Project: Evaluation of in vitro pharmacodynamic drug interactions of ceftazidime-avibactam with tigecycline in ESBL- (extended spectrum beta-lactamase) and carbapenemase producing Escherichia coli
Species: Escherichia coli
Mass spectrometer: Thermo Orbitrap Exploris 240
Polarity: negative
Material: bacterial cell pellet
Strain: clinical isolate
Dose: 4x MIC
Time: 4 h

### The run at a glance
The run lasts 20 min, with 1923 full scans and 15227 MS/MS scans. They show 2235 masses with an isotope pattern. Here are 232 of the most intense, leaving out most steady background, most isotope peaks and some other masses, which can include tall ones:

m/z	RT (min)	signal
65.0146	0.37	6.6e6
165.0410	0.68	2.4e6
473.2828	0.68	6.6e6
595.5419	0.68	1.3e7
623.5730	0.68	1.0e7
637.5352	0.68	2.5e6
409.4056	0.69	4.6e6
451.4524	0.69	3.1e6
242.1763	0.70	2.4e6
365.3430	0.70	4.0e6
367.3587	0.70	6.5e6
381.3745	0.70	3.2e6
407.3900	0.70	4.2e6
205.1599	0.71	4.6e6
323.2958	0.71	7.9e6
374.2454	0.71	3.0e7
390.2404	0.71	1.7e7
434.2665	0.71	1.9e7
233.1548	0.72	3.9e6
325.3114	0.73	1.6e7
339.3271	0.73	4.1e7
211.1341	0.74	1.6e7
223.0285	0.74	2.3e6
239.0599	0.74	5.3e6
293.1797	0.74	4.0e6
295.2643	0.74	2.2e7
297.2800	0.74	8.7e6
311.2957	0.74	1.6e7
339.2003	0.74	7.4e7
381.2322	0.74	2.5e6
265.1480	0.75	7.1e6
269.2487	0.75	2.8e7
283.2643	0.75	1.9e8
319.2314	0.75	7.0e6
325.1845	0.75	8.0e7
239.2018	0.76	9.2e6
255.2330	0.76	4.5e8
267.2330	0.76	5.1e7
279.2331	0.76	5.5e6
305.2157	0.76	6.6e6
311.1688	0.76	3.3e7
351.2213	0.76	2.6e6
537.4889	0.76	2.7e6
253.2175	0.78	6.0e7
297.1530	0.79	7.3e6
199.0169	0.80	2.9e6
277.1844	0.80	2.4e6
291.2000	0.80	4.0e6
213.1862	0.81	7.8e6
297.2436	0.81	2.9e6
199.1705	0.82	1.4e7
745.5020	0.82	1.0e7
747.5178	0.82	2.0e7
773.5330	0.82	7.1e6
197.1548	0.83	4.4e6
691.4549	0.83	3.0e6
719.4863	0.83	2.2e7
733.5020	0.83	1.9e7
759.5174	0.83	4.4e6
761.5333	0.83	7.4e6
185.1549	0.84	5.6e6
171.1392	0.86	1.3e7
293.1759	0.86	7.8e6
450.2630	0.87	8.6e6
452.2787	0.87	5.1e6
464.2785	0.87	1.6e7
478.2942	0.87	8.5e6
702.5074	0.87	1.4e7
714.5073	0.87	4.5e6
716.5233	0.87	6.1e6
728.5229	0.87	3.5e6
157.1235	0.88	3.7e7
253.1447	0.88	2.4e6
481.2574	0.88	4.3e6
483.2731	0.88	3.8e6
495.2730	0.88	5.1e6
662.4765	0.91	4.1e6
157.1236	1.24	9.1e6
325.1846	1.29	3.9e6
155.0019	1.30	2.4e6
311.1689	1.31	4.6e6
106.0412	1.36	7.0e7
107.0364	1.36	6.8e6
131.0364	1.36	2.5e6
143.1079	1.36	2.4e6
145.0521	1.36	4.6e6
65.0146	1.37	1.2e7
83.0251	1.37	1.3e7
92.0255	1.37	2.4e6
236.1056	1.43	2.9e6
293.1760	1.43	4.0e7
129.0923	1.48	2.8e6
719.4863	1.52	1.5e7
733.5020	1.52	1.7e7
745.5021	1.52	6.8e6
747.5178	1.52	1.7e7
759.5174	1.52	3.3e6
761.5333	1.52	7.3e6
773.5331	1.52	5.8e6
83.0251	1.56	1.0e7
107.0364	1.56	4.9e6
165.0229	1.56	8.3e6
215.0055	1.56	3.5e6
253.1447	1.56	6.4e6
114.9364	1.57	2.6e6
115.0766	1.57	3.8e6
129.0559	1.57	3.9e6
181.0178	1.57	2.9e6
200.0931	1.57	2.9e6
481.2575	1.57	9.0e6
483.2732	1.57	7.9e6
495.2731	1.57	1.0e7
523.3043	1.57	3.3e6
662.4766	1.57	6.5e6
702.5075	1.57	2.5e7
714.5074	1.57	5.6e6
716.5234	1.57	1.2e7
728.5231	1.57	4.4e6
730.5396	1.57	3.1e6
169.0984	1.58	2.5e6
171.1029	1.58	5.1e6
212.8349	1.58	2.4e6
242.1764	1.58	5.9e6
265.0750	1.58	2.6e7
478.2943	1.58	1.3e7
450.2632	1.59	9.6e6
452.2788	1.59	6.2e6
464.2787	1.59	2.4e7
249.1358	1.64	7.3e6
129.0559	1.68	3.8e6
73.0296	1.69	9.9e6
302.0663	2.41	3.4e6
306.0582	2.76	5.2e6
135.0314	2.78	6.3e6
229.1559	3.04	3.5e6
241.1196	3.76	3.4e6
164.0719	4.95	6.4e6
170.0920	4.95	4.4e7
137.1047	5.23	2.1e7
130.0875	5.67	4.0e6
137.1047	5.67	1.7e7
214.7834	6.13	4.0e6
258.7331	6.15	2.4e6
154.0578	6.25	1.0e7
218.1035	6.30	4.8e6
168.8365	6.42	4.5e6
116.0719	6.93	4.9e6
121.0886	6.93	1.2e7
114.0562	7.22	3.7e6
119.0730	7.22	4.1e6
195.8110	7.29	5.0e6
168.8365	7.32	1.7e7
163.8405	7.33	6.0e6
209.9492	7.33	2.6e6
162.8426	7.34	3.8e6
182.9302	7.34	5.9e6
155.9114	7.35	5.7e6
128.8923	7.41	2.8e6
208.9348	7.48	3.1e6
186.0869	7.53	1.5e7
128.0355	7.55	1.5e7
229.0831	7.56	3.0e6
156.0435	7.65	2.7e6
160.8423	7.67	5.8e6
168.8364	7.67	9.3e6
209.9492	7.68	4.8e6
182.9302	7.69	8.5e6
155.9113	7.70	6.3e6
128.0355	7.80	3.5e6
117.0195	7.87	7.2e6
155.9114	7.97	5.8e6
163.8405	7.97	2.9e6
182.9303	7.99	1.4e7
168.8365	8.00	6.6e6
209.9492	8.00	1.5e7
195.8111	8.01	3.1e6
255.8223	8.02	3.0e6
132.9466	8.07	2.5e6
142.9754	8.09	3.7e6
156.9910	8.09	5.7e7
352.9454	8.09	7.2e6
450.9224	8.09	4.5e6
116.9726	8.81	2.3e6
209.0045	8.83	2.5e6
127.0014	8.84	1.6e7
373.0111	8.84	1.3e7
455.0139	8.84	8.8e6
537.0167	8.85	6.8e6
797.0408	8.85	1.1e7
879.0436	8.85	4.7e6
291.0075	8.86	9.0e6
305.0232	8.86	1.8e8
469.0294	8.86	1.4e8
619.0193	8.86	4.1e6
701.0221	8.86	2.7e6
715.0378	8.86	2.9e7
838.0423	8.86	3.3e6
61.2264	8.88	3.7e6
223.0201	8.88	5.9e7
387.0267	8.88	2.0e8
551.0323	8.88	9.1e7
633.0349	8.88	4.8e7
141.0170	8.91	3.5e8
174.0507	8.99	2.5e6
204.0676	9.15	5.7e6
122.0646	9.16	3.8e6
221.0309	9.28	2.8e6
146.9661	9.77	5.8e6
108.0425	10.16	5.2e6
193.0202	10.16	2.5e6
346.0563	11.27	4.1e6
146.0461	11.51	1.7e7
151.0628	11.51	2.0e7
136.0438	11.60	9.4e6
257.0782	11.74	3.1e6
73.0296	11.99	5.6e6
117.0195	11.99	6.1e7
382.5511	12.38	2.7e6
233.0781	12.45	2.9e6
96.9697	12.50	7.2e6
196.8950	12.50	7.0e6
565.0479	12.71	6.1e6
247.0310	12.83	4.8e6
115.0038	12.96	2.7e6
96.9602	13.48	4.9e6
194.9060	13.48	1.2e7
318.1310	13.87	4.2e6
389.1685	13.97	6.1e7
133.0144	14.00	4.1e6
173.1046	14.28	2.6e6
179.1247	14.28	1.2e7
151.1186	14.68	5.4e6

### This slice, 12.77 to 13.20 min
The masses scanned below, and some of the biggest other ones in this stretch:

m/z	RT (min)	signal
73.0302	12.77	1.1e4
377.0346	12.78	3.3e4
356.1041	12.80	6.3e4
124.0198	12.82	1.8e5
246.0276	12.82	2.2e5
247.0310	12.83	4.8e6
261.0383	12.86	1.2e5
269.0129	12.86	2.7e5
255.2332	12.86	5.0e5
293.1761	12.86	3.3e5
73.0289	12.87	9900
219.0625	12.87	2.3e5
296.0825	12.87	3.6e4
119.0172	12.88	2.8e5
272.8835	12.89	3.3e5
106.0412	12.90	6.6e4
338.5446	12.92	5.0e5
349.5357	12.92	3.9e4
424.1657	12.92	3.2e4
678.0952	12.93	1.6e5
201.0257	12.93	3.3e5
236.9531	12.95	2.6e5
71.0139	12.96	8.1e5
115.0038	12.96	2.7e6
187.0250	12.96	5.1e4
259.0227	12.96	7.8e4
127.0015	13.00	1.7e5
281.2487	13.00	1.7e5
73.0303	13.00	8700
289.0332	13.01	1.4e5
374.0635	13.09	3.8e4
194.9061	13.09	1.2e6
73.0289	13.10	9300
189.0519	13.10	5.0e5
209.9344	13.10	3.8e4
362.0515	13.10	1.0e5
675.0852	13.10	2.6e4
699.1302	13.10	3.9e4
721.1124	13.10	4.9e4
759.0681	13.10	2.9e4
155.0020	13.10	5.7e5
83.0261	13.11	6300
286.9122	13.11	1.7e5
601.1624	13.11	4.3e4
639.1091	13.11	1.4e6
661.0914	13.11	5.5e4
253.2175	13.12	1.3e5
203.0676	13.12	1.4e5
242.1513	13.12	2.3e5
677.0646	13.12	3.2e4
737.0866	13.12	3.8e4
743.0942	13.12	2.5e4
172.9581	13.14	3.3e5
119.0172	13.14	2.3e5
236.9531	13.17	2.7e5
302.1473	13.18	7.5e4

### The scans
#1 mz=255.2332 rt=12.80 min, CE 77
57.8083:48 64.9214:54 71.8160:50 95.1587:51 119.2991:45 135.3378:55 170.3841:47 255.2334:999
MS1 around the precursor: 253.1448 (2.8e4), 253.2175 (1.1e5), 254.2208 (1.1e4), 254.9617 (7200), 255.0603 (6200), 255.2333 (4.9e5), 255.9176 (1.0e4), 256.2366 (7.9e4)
Ion formula probably C16H31O2-. A better scan would help confirm this.

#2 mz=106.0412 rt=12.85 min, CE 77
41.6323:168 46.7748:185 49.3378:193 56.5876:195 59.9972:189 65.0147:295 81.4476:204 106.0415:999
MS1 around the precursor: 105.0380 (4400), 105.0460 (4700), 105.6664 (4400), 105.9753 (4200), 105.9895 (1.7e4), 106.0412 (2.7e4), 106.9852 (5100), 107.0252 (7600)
Composition C5H4N3-; not identified further. A better scan would help confirm this.

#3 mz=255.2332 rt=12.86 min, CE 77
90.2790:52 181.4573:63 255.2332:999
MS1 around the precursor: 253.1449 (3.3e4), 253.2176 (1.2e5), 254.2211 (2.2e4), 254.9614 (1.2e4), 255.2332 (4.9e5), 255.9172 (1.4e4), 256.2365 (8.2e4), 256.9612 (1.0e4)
Composition C16H31O2-; not identified further. A better scan would help confirm this.

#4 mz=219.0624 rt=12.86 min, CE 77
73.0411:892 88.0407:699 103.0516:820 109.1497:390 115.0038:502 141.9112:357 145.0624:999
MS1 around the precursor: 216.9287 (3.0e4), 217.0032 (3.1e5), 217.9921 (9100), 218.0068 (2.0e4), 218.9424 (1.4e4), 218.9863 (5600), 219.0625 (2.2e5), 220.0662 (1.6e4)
Likely H-ser-asp-oh, NC(CO)C(=O)NC(CC(=O)O)C(=O)O or a close isomer (C7H12N2O6, [M-H]-). Confidence 0.73. Likely class: Carboxylic acids and derivatives.
Peaks:
73.0411 = C2H5N2O-
88.0407 = C3H6NO2-
103.0516 = C3H7N2O2-
115.0038 = C4H3O4-
145.0624 = C5H9N2O3-

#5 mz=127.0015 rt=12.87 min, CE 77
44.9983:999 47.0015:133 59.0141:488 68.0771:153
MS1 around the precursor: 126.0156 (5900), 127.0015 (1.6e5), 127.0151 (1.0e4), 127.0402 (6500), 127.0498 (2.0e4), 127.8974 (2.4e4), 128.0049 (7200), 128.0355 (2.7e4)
Reads as salt cluster ion (C3H4O4Na-). Confidence 0.97.

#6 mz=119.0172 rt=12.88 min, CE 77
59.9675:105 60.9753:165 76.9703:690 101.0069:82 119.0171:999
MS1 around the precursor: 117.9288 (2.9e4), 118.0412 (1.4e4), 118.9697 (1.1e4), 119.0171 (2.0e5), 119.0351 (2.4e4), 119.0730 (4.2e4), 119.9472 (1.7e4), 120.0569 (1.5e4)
Ion formula probably C4H7O2S-. Confidence 0.51. Likely class: Sulfonyls.
Peaks:
60.9753 = CHOS-
76.9703 = CHO2S-
101.0069 = C4H5OS-
119.0171 = C4H7O2S- precursor

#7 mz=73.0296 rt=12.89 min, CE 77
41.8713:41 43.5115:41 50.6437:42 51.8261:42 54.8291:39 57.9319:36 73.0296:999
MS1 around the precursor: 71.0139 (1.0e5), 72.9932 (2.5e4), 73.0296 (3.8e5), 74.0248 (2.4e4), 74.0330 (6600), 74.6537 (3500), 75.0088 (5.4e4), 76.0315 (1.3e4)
Composition C3H5O2-; not identified further. May be an in-source fragment.

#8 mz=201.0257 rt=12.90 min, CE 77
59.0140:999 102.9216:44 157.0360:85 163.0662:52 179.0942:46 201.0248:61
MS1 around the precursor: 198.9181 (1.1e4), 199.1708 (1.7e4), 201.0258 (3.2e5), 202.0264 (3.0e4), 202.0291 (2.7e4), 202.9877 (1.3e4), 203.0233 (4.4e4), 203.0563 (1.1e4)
Formula candidates: C5H13O4S2- 0.11. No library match.

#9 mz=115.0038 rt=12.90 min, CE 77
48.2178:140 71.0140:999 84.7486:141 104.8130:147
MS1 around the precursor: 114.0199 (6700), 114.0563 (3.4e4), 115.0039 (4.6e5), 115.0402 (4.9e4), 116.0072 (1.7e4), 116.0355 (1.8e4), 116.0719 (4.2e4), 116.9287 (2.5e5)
Tentatively Fumaric acid, O=C(O)C=CC(=O)O (C4H4O4, [M-H]-). A better scan would help confirm this. Confidence 0.62.
Ranked candidates for C4H4O4 [M-H]-:
Fumaric acid, O=C(O)C=CC(=O)O: 0.62
other: 0.38
Peaks:
71.0140 = C3H3O2-

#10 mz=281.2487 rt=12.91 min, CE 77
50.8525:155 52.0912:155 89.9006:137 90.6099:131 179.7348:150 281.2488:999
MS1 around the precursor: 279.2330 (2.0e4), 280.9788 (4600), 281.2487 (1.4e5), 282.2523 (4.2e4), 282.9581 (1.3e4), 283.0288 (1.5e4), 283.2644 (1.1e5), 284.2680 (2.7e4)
Ion formula probably C18H33O2-. A better scan would help confirm this.

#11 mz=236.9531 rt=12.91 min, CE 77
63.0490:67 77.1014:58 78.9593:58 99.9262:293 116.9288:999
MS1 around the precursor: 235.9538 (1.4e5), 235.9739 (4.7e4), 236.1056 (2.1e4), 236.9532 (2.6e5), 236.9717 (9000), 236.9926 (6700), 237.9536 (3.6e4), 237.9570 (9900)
Likely inorganic or metal-containing ion. Confidence 0.80.

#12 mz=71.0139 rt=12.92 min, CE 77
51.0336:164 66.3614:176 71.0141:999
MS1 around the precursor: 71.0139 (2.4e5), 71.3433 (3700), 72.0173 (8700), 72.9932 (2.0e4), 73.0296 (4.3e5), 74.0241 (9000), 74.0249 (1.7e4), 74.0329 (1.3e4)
Appears at about the same time as scan 9, whose fragments include this mass, so it may be a piece formed before the scan. From this scan alone: Ion formula probably C3H3O2-. A better scan would help confirm this.

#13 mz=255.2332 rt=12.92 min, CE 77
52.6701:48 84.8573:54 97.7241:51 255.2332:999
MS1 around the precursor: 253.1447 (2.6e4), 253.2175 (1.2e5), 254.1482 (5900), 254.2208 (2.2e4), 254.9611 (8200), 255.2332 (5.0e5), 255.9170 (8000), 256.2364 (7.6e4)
Ion formula probably C16H31O2-. A better scan would help confirm this.

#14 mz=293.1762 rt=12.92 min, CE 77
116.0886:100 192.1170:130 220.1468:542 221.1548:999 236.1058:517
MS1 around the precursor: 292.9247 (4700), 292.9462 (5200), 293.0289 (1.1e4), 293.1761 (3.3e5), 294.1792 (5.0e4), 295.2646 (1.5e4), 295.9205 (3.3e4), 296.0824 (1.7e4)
Formula candidates: C17H25O4- 0.89. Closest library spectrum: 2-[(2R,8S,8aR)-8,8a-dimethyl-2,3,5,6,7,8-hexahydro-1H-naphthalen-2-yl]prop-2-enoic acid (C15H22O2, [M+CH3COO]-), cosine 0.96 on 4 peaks; too weak to name it.

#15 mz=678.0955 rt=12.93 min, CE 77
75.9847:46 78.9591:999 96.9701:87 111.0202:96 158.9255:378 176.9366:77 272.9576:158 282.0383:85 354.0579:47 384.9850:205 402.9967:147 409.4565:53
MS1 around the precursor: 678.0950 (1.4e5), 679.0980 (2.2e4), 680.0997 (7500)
[M-H]- of C20H31N3O19P2, probably UDP-N-acetylmuramic acid, CC(=O)NC1C(OP(=O)(O)OP(=O)(O)OCC2OC(n3ccc(=O)[nH]c3=O)C(O)C2O)OC(CO)C(O)C1OC(C)C(=O)O. Confidence 0.71. Likely class: Pyrimidine nucleotides.
Ranked candidates for C20H31N3O19P2 [M-H]-:
UDP-N-acetylmuramic acid, CC(=O)NC1C(OP(=O)(O)OP(=O)(O)OCC2OC(n3ccc(=O)[nH]c3=O)C(O)C2O)OC(CO)C(O)C1OC(C)C(=O)O: 0.71
CC(=O)NC1C(OP(=O)(O)OP(=O)(O)OCC2OC(n3ccc(=O)[nH]c3=O)C(O)C2O)OC(CO)C(O)C1OC(=O)CCO: 0.07
other: 0.22
Peaks:
78.9591 = O3P- metaphosphate
96.9701 = H2O4P- dihydrogen phosphate
111.0202 = C4H3N2O2- (piece *n1ccc(=O)[nH]c1=O)
282.0383 = C8H13NO8P-

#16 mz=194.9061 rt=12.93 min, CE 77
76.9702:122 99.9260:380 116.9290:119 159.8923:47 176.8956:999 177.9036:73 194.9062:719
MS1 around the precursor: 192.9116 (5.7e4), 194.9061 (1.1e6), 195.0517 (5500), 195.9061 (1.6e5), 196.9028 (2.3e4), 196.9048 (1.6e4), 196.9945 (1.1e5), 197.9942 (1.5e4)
Likely inorganic or metal-containing ion. Confidence 0.80.

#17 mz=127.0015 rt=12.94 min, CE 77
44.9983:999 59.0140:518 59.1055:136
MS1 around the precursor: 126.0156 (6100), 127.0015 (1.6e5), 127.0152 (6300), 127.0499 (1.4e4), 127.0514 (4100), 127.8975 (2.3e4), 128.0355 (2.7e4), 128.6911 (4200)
Reads as salt cluster ion (C3H4O4Na-). Confidence 0.97.

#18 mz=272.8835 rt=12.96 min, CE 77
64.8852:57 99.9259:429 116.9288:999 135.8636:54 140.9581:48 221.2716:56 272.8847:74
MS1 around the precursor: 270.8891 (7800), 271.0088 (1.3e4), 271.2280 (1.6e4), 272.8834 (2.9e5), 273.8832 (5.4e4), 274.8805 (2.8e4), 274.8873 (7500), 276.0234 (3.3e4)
Likely inorganic or metal-containing ion. Confidence 0.65.

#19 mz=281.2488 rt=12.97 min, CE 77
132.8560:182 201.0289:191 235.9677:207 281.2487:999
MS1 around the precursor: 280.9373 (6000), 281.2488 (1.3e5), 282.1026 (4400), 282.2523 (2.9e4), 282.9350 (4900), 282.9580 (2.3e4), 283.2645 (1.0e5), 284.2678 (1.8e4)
Composition C18H33O2-; not identified further.

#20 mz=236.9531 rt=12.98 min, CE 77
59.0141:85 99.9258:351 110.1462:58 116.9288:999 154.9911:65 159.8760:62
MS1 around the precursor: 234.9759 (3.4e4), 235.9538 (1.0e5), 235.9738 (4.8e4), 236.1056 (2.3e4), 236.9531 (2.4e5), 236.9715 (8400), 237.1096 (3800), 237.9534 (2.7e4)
Likely inorganic or metal-containing ion. A better scan would help confirm this. Confidence 0.78.

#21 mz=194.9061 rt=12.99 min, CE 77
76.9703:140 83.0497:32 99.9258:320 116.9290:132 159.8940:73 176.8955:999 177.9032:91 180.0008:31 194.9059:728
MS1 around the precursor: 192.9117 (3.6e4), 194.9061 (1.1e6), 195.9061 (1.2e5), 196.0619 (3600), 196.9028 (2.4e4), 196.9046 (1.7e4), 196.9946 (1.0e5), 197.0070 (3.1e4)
Likely inorganic or metal-containing ion. Confidence 0.80.

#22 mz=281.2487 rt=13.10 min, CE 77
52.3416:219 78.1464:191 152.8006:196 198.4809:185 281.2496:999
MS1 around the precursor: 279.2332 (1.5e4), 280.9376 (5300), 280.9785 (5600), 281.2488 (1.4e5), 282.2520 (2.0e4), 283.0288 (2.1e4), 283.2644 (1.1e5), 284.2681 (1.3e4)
Composition C18H33O2-; not identified further. A better scan would help confirm this.

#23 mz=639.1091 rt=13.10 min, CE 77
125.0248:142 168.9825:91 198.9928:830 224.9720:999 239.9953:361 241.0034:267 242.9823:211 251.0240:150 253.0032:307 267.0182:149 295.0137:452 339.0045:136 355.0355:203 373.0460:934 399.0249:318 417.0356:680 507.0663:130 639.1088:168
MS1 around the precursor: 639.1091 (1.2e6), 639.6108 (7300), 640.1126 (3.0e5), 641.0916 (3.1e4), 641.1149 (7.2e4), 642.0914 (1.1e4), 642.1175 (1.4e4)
Ion formula probably C26H23N8O8S2-. A better scan would help confirm this. Confidence 0.70.
Peaks:
125.0248 = C6H5O3-
168.9825 = C4HN4O2S-
507.0663 = C21H15N8O4S2-
639.1088 = C26H23N8O8S2- precursor

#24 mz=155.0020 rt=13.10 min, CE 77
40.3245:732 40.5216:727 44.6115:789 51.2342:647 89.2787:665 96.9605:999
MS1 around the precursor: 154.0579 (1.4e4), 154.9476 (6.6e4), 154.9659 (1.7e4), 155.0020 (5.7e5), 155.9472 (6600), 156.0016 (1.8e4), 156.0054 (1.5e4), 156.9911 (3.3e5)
Composition C3H7O5S-; not identified further. A better scan would help confirm this.

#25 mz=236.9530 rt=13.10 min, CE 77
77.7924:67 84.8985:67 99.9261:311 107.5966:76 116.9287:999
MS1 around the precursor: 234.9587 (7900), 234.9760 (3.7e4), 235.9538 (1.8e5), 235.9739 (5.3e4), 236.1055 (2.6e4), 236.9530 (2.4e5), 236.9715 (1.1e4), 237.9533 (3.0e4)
Likely inorganic or metal-containing ion. A better scan would help confirm this. Confidence 0.78.

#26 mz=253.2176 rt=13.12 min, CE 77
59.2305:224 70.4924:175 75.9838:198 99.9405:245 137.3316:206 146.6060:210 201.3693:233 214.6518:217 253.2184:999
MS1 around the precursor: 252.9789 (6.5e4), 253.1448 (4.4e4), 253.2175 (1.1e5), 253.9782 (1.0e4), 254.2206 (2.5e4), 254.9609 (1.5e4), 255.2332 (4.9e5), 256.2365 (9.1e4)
Composition C16H29O2-; not identified further. A better scan would help confirm this. Much of the strong signal is not assigned to this ion. The spectrum may be mixed.

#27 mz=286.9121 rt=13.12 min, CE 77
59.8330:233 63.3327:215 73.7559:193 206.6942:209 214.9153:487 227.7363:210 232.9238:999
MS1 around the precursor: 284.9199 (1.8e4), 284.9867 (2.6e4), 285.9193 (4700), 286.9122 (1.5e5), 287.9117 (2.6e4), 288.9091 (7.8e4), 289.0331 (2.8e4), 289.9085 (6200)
Likely inorganic or metal-containing ion. A better scan would help confirm this. Confidence 0.78.

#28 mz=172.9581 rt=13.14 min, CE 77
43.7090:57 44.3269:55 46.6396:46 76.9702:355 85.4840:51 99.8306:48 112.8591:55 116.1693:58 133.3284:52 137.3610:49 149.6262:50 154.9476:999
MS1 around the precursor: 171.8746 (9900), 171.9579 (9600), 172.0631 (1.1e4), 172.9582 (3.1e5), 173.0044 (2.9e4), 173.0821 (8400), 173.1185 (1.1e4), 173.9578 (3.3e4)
Ion formula probably C2H5O5S2-. A better scan would help confirm this. Confidence 0.85.
Peaks:
76.9702 = CHO2S-
154.9476 = C2H3O4S2-

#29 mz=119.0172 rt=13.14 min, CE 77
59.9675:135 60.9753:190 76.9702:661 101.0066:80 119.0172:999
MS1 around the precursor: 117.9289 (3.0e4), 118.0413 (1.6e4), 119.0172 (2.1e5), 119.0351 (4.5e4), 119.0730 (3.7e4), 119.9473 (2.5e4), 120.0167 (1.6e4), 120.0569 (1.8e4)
Ion formula probably C4H7O2S-. Confidence 0.51. Likely class: Sulfonyls.
Peaks:
60.9753 = CHOS-
76.9702 = CHO2S-
101.0066 = C4H5OS-
119.0172 = C4H7O2S- precursor

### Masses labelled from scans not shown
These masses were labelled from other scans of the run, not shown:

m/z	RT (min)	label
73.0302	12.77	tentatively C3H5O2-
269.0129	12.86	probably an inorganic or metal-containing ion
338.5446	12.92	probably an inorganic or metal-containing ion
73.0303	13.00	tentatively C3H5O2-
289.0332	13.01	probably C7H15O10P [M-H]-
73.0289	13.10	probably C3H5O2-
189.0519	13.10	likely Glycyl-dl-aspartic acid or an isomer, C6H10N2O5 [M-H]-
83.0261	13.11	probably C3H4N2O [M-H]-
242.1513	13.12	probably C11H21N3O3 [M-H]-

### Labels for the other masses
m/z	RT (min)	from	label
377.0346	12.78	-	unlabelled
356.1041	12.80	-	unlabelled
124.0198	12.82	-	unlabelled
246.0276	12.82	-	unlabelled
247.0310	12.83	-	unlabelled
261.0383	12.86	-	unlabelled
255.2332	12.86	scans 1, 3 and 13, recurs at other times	tentatively C16H31O2- (perhaps background, or a peak's tail)
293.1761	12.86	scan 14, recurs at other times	unlabelled (perhaps background, or a peak's tail)
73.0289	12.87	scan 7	probably C3H5O2-
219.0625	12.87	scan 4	likely H-ser-asp-oh or an isomer, C7H12N2O6 [M-H]-
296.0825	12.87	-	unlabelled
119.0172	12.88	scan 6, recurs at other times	tentatively C4H7O2S- (perhaps background, or a peak's tail)
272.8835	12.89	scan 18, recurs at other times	probably an inorganic or metal-containing ion (perhaps background, or a peak's tail)
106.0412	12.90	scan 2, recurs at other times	probably C5H4N3- (perhaps background, or a peak's tail)
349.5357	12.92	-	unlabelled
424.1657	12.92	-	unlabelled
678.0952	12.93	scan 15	likely UDP-N-acetylmuramic acid, C20H31N3O19P2 [M-H]-
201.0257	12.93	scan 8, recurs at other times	unlabelled (perhaps background, or a peak's tail)
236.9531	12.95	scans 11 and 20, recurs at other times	probably an inorganic or metal-containing ion (perhaps background, or a peak's tail)
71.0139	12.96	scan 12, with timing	C3H3O2-, probably an in-source fragment of the molecule that gives 115.0038 (tentatively Fumaric acid)
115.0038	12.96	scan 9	tentatively Fumaric acid, C4H4O4 [M-H]-
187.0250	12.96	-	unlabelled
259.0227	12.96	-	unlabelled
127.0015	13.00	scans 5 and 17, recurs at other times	probably a salt cluster ion (perhaps background, or a peak's tail)
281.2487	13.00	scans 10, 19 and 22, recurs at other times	tentatively C18H33O2- (perhaps background, or a peak's tail)
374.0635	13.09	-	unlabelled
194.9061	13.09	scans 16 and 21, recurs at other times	probably an inorganic or metal-containing ion (perhaps background, or a peak's tail)
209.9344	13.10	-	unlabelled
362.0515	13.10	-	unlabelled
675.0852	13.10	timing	probably [M+Cl]- of the molecule that gives 639.1091 (tentatively C26H24N8O8S2)
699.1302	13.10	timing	probably [M+CH3COO]- of the molecule that gives 639.1091 (tentatively C26H24N8O8S2)
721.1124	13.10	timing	probably [M-H+CH3COONa]- of the molecule that gives 639.1091 (tentatively C26H24N8O8S2)
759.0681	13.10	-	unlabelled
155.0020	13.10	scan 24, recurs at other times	probably C3H7O5S- (perhaps background, or a peak's tail)
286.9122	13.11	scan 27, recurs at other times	probably an inorganic or metal-containing ion (perhaps background, or a peak's tail)
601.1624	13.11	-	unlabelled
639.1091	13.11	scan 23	tentatively C26H23N8O8S2-, which with 699.1302, 675.0852, 661.0914 and 721.1124 fits [M-H]- of C26H24N8O8S2
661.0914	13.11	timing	probably [M+Na-2H]- of the molecule that gives 639.1091 (tentatively C26H24N8O8S2)
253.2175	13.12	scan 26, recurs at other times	probably C16H29O2- (the spectrum may be mixed) (perhaps background, or a peak's tail)
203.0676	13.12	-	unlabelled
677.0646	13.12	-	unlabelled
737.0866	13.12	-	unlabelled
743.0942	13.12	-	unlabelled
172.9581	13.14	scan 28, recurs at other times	tentatively C2H5O5S2- (perhaps background, or a peak's tail)
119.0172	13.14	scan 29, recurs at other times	tentatively C4H7O2S- (perhaps background, or a peak's tail)
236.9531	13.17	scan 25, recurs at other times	probably an inorganic or metal-containing ion (perhaps background, or a peak's tail)
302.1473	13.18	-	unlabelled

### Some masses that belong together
- At 12.96 min, 2 masses probably come from one molecule, tentatively Fumaric acid (C4H4O4): 115.0038 [M-H]- and 71.0139 fragment.
- At 13.11 min, 5 masses probably come from one molecule, C26H24N8O8S2: 639.1091 [M-H]-, 699.1302 [M+CH3COO]-, 675.0852 [M+Cl]-, 661.0914 [M+Na-2H]- and 721.1124 [M-H+CH3COONa]-.